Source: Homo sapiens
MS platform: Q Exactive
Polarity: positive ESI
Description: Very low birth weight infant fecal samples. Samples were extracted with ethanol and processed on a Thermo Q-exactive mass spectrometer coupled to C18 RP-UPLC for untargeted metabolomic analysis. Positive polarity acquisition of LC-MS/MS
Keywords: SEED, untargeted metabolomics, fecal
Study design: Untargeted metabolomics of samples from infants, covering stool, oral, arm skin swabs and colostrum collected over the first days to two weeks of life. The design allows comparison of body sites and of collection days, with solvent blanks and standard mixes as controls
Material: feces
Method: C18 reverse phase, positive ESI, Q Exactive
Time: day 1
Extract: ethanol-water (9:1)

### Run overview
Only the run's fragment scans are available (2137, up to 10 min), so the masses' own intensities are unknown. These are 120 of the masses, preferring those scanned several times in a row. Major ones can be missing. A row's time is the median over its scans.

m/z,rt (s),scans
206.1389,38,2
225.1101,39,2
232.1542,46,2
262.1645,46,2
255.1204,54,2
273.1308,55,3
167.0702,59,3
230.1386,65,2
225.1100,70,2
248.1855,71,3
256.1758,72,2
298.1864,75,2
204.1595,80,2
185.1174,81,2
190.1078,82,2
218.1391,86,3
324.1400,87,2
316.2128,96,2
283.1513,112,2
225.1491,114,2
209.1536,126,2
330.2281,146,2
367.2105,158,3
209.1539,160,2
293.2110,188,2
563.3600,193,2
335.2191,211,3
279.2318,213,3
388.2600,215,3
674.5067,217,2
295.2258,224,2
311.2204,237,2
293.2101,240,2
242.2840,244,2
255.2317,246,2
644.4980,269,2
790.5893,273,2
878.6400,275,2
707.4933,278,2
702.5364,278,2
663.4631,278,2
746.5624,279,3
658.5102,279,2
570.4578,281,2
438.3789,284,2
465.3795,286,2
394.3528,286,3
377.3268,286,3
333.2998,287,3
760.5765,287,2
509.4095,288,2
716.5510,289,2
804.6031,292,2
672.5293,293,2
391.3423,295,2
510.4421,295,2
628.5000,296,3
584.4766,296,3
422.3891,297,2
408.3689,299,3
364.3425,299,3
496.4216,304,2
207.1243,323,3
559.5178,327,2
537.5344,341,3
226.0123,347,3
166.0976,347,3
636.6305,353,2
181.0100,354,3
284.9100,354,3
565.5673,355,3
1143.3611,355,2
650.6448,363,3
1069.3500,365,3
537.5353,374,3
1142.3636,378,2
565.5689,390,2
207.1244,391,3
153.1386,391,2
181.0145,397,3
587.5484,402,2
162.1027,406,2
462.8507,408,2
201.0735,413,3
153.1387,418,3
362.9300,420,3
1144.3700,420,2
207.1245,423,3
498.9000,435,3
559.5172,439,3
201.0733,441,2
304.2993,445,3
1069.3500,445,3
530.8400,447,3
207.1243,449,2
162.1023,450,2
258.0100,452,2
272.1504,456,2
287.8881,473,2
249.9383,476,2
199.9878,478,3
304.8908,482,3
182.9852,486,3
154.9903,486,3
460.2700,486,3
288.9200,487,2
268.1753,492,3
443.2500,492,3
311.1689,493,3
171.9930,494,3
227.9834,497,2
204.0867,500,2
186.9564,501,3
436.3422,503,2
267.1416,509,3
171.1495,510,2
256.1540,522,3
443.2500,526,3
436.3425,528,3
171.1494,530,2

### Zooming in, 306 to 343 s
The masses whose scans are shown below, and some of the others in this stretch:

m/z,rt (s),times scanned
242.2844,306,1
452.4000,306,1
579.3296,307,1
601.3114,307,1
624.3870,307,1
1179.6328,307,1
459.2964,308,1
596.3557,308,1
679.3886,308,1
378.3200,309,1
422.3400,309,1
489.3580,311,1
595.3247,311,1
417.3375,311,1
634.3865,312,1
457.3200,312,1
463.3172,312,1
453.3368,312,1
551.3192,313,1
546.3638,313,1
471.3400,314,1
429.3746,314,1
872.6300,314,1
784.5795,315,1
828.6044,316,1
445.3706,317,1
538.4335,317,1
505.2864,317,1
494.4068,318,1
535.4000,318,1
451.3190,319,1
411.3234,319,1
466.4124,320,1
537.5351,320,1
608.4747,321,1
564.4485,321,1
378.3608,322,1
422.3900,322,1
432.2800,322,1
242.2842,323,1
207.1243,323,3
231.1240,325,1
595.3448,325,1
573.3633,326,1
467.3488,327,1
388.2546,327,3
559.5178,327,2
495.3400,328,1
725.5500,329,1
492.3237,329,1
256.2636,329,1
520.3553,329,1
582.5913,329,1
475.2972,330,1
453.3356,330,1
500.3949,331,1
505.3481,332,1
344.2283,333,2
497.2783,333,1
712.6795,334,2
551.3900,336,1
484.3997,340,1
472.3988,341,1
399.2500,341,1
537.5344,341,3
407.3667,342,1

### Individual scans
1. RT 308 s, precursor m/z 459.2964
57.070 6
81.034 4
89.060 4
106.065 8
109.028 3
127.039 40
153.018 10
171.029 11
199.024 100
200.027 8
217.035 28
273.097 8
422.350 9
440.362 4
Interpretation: Assigned product ions: 217.035 C8H9O7+, 199.024 C8H7O6+, 127.039 C6H7O3+. Likely formula C24H42O8 ([M+H]+, ion C24H43O8+).
Chance of each structure for C24H42O8 [M+H]+:
37% tetrabutyl butane-1,2,3,4-tetracarboxylate, CCCCOC(=O)CC(C(=O)OCCCC)C(CC(=O)OCCCC)C(=O)OCCCC
13% tetrakis(2-methylpropyl) butane-1,2,3,4-tetracarboxylate, CC(C)COC(=O)CC(C(=O)OCC(C)C)C(CC(=O)OCC(C)C)C(=O)OCC(C)C
4% tetrabutan-2-yl butane-1,2,3,4-tetracarboxylate, CCC(C)OC(=O)CC(C(=O)OC(C)CC)C(CC(=O)OC(C)CC)C(=O)OC(C)CC
3% tetratert-butyl butane-1,2,3,4-tetracarboxylate, CC(C)(C)OC(=O)CC(C(=O)OC(C)(C)C)C(CC(=O)OC(C)(C)C)C(=O)OC(C)(C)C
43% other

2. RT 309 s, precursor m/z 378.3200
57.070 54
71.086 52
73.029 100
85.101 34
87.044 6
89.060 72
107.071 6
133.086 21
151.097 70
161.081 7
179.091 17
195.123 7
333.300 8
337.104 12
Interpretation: Assigned product ions: 179.091 C7H15O5+, 151.097 C6H15O4+, 85.101 C6H13+, 73.029 C3H5O2+, 71.086 C5H11+, 57.070 C4H9+. Likely formula C20H40O5 ([M+NH4]+, ion C20H44NO5+).
Chance of each structure for C20H40O5 [M+NH4]+:
17% CCCCCCCCCCCCCOCCOCCOCCOC=O (in silico)
83% other

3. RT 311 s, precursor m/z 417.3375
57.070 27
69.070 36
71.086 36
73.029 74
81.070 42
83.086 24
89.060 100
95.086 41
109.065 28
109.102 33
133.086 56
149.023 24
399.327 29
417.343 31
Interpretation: Assigned ions: 109.102 C8H13+, 95.086 C7H11+, 81.070 C6H9+, 73.029 C3H5O2+, 71.086 C5H11+, 69.070 C5H9+. Composition C27H45O3+; not identified further.

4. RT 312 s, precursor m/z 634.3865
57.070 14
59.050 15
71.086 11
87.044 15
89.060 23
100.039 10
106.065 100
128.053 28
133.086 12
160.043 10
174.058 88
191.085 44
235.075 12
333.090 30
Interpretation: Low-mass fragments fit 106.065 C7H8N+, 89.060 C4H9O2+, 87.044 C4H7O2+, 59.050 C3H7O+, 57.070 C4H9+. Possible markers: 89.060 (polyethylene glycol unit). No confident formula. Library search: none.

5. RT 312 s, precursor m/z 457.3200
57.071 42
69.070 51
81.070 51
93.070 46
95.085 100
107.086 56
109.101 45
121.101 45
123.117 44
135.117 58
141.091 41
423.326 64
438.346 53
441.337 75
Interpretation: Low-mass fragments fit 135.117 C10H15+, 107.086 C8H11+, 95.085 C7H11+, 81.070 C6H9+, 69.070 C5H9+. No confident formula. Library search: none.

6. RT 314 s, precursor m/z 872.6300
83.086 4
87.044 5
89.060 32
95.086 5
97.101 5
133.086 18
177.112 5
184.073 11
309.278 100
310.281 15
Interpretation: Fragment formulas: 309.278 C20H37O2+, 133.086 C6H13O3+, 89.060 C4H9O2+. Likely formula C44H86O15 ([M+NH4]+, ion C44H90NO15+).
Chance of each structure for C44H86O15 [M+NH4]+:
20% CCCCCCCCC=CCCCCCCCC(=O)OCCOCCOCCOCCOCCOCCOCCOCCOCCOCCOCCOCCOCCO (in silico)
80% other

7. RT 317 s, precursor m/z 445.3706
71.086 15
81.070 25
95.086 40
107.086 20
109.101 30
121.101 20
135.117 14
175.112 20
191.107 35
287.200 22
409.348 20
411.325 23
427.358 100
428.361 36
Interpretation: Fragment formulas: 427.358 C29H47O2+, 191.107 C12H15O2+, 95.086 C7H11+. Likely formula C29H48O3 ([M+H]+, ion C29H49O3+).

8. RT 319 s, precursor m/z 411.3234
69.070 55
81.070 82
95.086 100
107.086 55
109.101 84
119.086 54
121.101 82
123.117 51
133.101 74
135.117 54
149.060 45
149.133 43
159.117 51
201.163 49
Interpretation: Fragment formulas: 109.101 C8H13+, 95.086 C7H11+, 81.070 C6H9+. Composition C28H43O2+; not identified further.

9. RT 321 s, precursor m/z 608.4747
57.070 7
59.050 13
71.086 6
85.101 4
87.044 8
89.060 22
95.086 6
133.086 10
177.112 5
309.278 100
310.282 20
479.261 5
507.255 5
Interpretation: Assigned ions: 309.278 C20H37O2+, 59.050 C3H7O+. Likely formula C32H62O9 ([M+NH4]+, ion C32H66NO9+). Class: Fatty Acyls.
Chance of each structure for C32H62O9 [M+NH4]+:
17% CCCCCCCCC=CCCCCCCCC(=O)OCCOCCOCCOCCOCCOCCOCCO (in silico)
83% other

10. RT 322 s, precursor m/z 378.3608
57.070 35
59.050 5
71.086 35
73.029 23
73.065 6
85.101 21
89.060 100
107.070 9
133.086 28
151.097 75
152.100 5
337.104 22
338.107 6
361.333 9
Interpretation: Assigned ions: 151.097 C6H15O4+, 73.029 C3H5O2+, 71.086 C5H11+, 57.070 C4H9+. Tentatively 2-[2-(2-pentadecoxyethoxy)ethoxy]ethanol, CCCCCCCCCCCCCCCOCCOCCOCCO or a related isomer (C21H44O4, [M+NH4]+). Class: Organooxygen compounds.

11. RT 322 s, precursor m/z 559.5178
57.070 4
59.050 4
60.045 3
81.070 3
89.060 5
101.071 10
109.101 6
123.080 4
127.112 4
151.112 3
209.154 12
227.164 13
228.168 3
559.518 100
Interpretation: Tentatively N-[2-(hexadecanoylamino)ethyl]hexadecanamide, CCCCCCCCCCCCCCCC(=O)NCCNC(=O)CCCCCCCCCCCCCCC or a related isomer (C34H68N2O2, [M+Na]+). Another ion of the same compound would help confirm this.

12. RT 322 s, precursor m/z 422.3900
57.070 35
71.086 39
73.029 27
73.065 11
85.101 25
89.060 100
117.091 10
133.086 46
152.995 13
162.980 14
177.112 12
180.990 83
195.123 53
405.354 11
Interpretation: Low-mass fragments fit 89.060 C4H9O2+, 85.101 C6H13+, 73.029 C3H5O2+, 71.086 C5H11+, 57.070 C4H9+. Possible markers: 89.060 (polyethylene glycol unit). No confident formula. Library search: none.

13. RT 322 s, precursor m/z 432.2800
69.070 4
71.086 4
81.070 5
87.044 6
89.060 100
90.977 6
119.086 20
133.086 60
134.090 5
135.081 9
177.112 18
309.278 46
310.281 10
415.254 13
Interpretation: Mass differences fit NH3 to 415.254. Peaks explained: 415.254 C18H39O10+, 177.112 C8H17O4+, 135.081 C9H11O+, 133.086 C6H13O3+, 119.086 C9H11+, 89.060 C4H9O2+. Likely Nonaethylene glycol, OCCOCCOCCOCCOCCOCCOCCOCCOCCO (C18H38O10, [M+NH4]+). Class: Organooxygen compounds.
Chance of each structure for C18H38O10 [M+NH4]+:
88% Nonaethylene glycol, OCCOCCOCCOCCOCCOCCOCCOCCOCCO
12% other

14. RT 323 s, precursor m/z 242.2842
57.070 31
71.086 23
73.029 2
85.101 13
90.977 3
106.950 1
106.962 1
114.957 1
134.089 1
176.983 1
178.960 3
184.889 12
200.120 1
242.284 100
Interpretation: Composition C16H36N+; not identified further. Class: Organonitrogen compounds. This scan alone may not settle the call.

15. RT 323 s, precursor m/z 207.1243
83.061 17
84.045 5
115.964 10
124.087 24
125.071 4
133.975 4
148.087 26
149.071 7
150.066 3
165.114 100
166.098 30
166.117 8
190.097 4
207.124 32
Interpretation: Fragment formulas: 166.098 C8H12N3O+, 165.114 C8H13N4+, 148.087 C8H10N3+, 124.087 C6H10N3+. Composition C10H15N4O+; not identified further.

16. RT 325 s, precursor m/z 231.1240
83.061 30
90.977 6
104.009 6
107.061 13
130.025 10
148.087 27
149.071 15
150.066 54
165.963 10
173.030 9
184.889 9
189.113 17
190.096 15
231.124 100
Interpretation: Mass differences fit C2H2O to 189.113. Likely formula C12H14N4O ([M+H]+, ion C12H15N4O+). This scan alone may not settle the call.

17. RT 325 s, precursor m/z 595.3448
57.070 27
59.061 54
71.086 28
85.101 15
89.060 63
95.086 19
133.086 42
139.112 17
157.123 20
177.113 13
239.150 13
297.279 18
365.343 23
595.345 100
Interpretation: Low-mass fragments fit 95.086 C7H11+, 89.060 C4H9O2+, 71.086 C5H11+, 59.061 C2H7N2+, 57.070 C4H9+. Possible markers: 89.060 (polyethylene glycol unit). No confident formula. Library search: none.

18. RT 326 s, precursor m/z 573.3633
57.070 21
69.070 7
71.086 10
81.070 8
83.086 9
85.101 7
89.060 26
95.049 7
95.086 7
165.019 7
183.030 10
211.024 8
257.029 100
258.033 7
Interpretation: Low-mass fragments fit 89.060 C4H9O2+, 83.086 C6H11+, 81.070 C6H9+, 71.086 C5H11+, 57.070 C4H9+. Possible markers: 89.060 (polyethylene glycol unit). No confident formula. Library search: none.

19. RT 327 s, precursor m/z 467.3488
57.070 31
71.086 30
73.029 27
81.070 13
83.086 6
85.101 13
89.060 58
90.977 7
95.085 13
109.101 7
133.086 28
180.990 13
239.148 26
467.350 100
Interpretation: Likely formula C29H48O3 ([M+Na]+, ion C29H48NaO3+). Another ion of the same compound would help confirm this.

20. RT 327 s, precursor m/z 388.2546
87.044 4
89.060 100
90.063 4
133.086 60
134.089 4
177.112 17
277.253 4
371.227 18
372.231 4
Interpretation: Mass differences fit NH3 to 371.227. Fragments: 371.227 C16H35O9+, 177.112 C8H17O4+, 133.086 C6H13O3+, 89.060 C4H9O2+. Likely Octaethylene glycol, OCCOCCOCCOCCOCCOCCOCCOCCO (C16H34O9, [M+NH4]+).
Chance of each structure for C16H34O9 [M+NH4]+:
90% Octaethylene glycol, OCCOCCOCCOCCOCCOCCOCCOCCO
10% other

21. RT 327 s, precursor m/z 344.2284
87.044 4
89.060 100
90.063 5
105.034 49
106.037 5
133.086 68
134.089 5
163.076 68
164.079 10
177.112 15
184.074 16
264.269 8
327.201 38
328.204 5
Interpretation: Mass differences fit NH3 to 327.201. Peaks explained: 163.076 C10H11O2+, 89.060 C4H9O2+. Likely heptaethylene glycol, OCCOCCOCCOCCOCCOCCOCCO (C14H30O8, [M+NH4]+).
Chance of each structure for C14H30O8 [M+NH4]+:
88% heptaethylene glycol, OCCOCCOCCOCCOCCOCCOCCO
12% other

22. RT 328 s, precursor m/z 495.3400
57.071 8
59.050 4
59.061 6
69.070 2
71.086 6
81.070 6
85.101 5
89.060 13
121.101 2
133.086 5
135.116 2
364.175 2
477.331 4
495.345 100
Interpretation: Mass differences fit H2O to 477.331. Low-mass fragments fit 89.060 C4H9O2+, 81.070 C6H9+, 71.086 C5H11+, 59.061 C2H7N2+, 57.071 C4H9+. Possible markers: 89.060 (polyethylene glycol unit). Candidate ion formulas, none certain: C27H47N2O6+, score 0.28. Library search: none.

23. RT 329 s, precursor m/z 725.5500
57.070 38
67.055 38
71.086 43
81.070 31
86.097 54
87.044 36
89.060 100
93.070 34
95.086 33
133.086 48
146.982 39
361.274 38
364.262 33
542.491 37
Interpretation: Low-mass fragments fit 89.060 C4H9O2+, 86.097 C5H12N+, 71.086 C5H11+, 67.055 C5H7+, 57.070 C4H9+. Possible markers: 89.060 (polyethylene glycol unit), 86.097 (leucine or isoleucine immonium). No confident formula. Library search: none.

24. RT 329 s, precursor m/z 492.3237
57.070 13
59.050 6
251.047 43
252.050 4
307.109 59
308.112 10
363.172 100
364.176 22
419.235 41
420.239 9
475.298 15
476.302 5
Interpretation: Mass differences fit NH3 to 475.298. Fragments: 475.298 C28H44O4P+, 419.235 C24H36O4P+, 363.172 C20H28O4P+, 307.109 C16H20O4P+, 251.047 C12H12O4P+, 57.070 C4H9+. Tentatively bis(2,4-ditert-butylphenyl) hydrogen phosphate, CC(C)(C)c1ccc(OP(=O)(O)Oc2ccc(C(C)(C)C)cc2C(C)(C)C)c(C(C)(C)C)c1 (C28H43O4P, [M+NH4]+).
Chance of each structure for C28H43O4P [M+NH4]+:
64% bis(2,4-ditert-butylphenyl) hydrogen phosphate, CC(C)(C)c1ccc(OP(=O)(O)Oc2ccc(C(C)(C)C)cc2C(C)(C)C)c(C(C)(C)C)c1
4% bis(2,6-ditert-butylphenyl) hydrogen phosphate, CC(C)(C)c1cccc(C(C)(C)C)c1OP(=O)(O)Oc1c(C(C)(C)C)cccc1C(C)(C)C
3% bis(3,5-ditert-butylphenyl) hydrogen phosphate, CC(C)(C)c1cc(OP(=O)(O)Oc2cc(C(C)(C)C)cc(C(C)(C)C)c2)cc(C(C)(C)C)c1
29% other

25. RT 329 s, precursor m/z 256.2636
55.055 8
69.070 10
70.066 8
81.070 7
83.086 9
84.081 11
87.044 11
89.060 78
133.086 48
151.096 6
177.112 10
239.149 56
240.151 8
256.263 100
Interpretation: Ion formula probably C16H34NO+. This scan alone may not settle the call. Much of the strong signal is not assigned to this ion.

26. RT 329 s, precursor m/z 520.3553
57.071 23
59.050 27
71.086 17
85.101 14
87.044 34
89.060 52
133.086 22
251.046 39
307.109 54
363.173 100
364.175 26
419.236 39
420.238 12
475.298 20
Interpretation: Mass differences fit C2H7N to 475.298. Peaks explained: 363.173 C20H28O4P+, 307.109 C16H20O4P+. Likely formula C30H47O4P ([M+NH4]+, ion C30H51NO4P+).
Chance of each structure for C30H47O4P [M+NH4]+:
49% bis(2,4-ditert-butylphenyl) ethyl phosphate, CCOP(=O)(Oc1ccc(C(C)(C)C)cc1C(C)(C)C)Oc1ccc(C(C)(C)C)cc1C(C)(C)C
3% bis(4-nonylphenyl) hydrogen phosphate, CCCCCCCCCc1ccc(OP(=O)(O)Oc2ccc(CCCCCCCCC)cc2)cc1
48% other

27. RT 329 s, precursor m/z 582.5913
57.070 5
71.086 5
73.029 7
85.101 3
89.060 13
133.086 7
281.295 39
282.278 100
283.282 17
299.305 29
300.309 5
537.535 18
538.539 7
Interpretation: Mass differences fit C2H7N to 537.535. Assigned product ions: 537.535 C34H69N2O2+, 299.305 C18H39N2O+, 282.278 C18H36NO+, 281.295 C18H37N2+, 73.029 C3H5O2+, 57.070 C4H9+. Ion formula probably C36H76N3O2+.
Chance of each structure for C36H72N2O2 [M+NH4]+:
16% N-[2-(hexadecanoylamino)ethyl]octadecanamide, CCCCCCCCCCCCCCCCCC(=O)NCCNC(=O)CCCCCCCCCCCCCCC
84% other

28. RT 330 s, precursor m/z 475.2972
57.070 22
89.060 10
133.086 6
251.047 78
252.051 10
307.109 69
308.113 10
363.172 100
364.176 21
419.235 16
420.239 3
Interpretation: Elutes with scan 24, and the two masses fit one molecule, C28H43O4P, as [M+NH4]+ there and [M+H]+ here. The ion is then C28H44O4P+.

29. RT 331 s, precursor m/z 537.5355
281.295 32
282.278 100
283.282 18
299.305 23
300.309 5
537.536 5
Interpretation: Peaks explained: 299.305 C18H39N2O+, 282.278 C18H36NO+, 281.295 C18H37N2+. Tentatively N-[2-(hexadecanoylamino)ethyl]hexadecanamide, CCCCCCCCCCCCCCCC(=O)NCCNC(=O)CCCCCCCCCCCCCCC or a related isomer (C34H68N2O2, [M+H]+).

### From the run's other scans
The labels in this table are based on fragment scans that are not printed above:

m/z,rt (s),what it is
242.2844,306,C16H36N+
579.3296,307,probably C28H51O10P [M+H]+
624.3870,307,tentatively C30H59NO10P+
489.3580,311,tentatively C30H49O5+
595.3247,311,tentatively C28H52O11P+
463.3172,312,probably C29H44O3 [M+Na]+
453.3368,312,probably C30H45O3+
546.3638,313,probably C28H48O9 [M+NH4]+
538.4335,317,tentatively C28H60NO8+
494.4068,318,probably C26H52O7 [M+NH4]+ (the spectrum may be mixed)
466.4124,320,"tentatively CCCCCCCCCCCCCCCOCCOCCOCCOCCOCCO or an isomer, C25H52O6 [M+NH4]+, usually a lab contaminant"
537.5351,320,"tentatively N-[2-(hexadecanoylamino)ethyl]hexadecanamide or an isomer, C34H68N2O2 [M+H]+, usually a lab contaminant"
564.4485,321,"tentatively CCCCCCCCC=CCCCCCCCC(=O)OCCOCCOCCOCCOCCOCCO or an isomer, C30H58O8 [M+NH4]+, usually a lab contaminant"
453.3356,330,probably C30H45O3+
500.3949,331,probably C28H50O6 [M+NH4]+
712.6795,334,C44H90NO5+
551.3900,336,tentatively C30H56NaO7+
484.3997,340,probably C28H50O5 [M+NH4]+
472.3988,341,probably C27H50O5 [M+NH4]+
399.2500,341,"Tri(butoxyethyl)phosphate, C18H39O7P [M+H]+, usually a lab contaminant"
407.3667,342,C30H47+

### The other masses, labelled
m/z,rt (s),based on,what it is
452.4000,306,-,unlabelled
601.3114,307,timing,probably [M+Na]+ of the molecule that gives 579.3296 (C28H51O10P)
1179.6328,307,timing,probably [2M+Na]+ of the molecule that gives 579.3296 (C28H51O10P)
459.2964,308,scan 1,probably C24H42O8 [M+H]+
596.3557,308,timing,probably [M+NH4]+ of the molecule that gives 579.3296 (C28H51O10P)
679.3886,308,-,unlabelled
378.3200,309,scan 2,probably C20H40O5 [M+NH4]+
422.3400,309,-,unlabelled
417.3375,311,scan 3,C27H45O3+
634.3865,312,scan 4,unlabelled
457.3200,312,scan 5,unlabelled
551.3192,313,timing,probably [M+Na]+ of the molecule that gives 546.3638 (C28H48O9)
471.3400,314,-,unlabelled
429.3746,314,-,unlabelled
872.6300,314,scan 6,probably C44H86O15 [M+NH4]+
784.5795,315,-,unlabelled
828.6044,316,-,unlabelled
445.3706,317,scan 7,probably C29H48O3 [M+H]+
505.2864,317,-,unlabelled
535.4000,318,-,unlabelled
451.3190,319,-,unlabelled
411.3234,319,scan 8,C28H43O2+
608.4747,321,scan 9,probably C32H62O9 [M+NH4]+
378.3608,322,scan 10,"tentatively 2-[2-(2-pentadecoxyethoxy)ethoxy]ethanol or an isomer, C21H44O4 [M+NH4]+, usually a lab contaminant"
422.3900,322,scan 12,unlabelled
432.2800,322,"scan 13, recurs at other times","likely Nonaethylene glycol, C18H38O10 [M+NH4]+, usually a lab contaminant (perhaps background, or a peak's tail)"
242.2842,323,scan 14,probably C16H36N+
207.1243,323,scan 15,C10H15N4O+
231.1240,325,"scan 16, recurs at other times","probably C12H14N4O [M+H]+ (perhaps background, or a peak's tail)"
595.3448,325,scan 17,unlabelled
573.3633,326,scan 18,unlabelled
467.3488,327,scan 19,probably C29H48O3 [M+Na]+
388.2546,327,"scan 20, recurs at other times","likely Octaethylene glycol, C16H34O9 [M+NH4]+, usually a lab contaminant (perhaps background, or a peak's tail)"
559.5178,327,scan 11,"tentatively N-[2-(hexadecanoylamino)ethyl]hexadecanamide or an isomer, C34H68N2O2 [M+Na]+, usually a lab contaminant"
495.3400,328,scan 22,unlabelled
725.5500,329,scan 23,unlabelled
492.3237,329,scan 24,"tentatively bis(2,4-ditert-butylphenyl) hydrogen phosphate, C28H43O4P [M+NH4]+, usually a lab contaminant"
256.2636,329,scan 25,tentatively C16H34NO+ (the spectrum may be mixed)
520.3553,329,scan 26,probably C30H47O4P [M+NH4]+
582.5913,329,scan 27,tentatively C36H76N3O2+
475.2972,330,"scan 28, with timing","probably [M+H]+ of the molecule that gives 492.3237 (C28H43O4P), usually a lab contaminant"
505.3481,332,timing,probably [M+Na]+ of the molecule that gives 500.3949 (C28H50O6)
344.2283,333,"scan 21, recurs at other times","likely heptaethylene glycol, C14H30O8 [M+NH4]+, usually a lab contaminant (perhaps background, or a peak's tail)"
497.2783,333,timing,"probably [M+Na]+ of the molecule that gives 492.3237 (C28H43O4P), usually a lab contaminant"
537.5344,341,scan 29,"tentatively N-[2-(hexadecanoylamino)ethyl]hexadecanamide or an isomer, C34H68N2O2 [M+H]+, usually a lab contaminant"

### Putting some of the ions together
- At 307 s, 4 masses probably come from one molecule, C28H51O10P: 579.3296 [M+H]+, 601.3114 [M+Na]+, 596.3557 [M+NH4]+ and 1179.6328 [2M+Na]+.
- At 313 s, 2 masses probably come from one molecule, C28H48O9: 546.3638 [M+NH4]+ and 551.3192 [M+Na]+.
- At 329 s, 3 masses probably come from one molecule, tentatively bis(2,4-ditert-butylphenyl) hydrogen phosphate (C28H43O4P), usually a lab contaminant: 492.3237 [M+NH4]+, 475.2972 [M+H]+ and 497.2783 [M+Na]+.
- At 331 s, 2 masses probably come from one molecule, C28H50O6: 500.3949 [M+NH4]+ and 505.3481 [M+Na]+.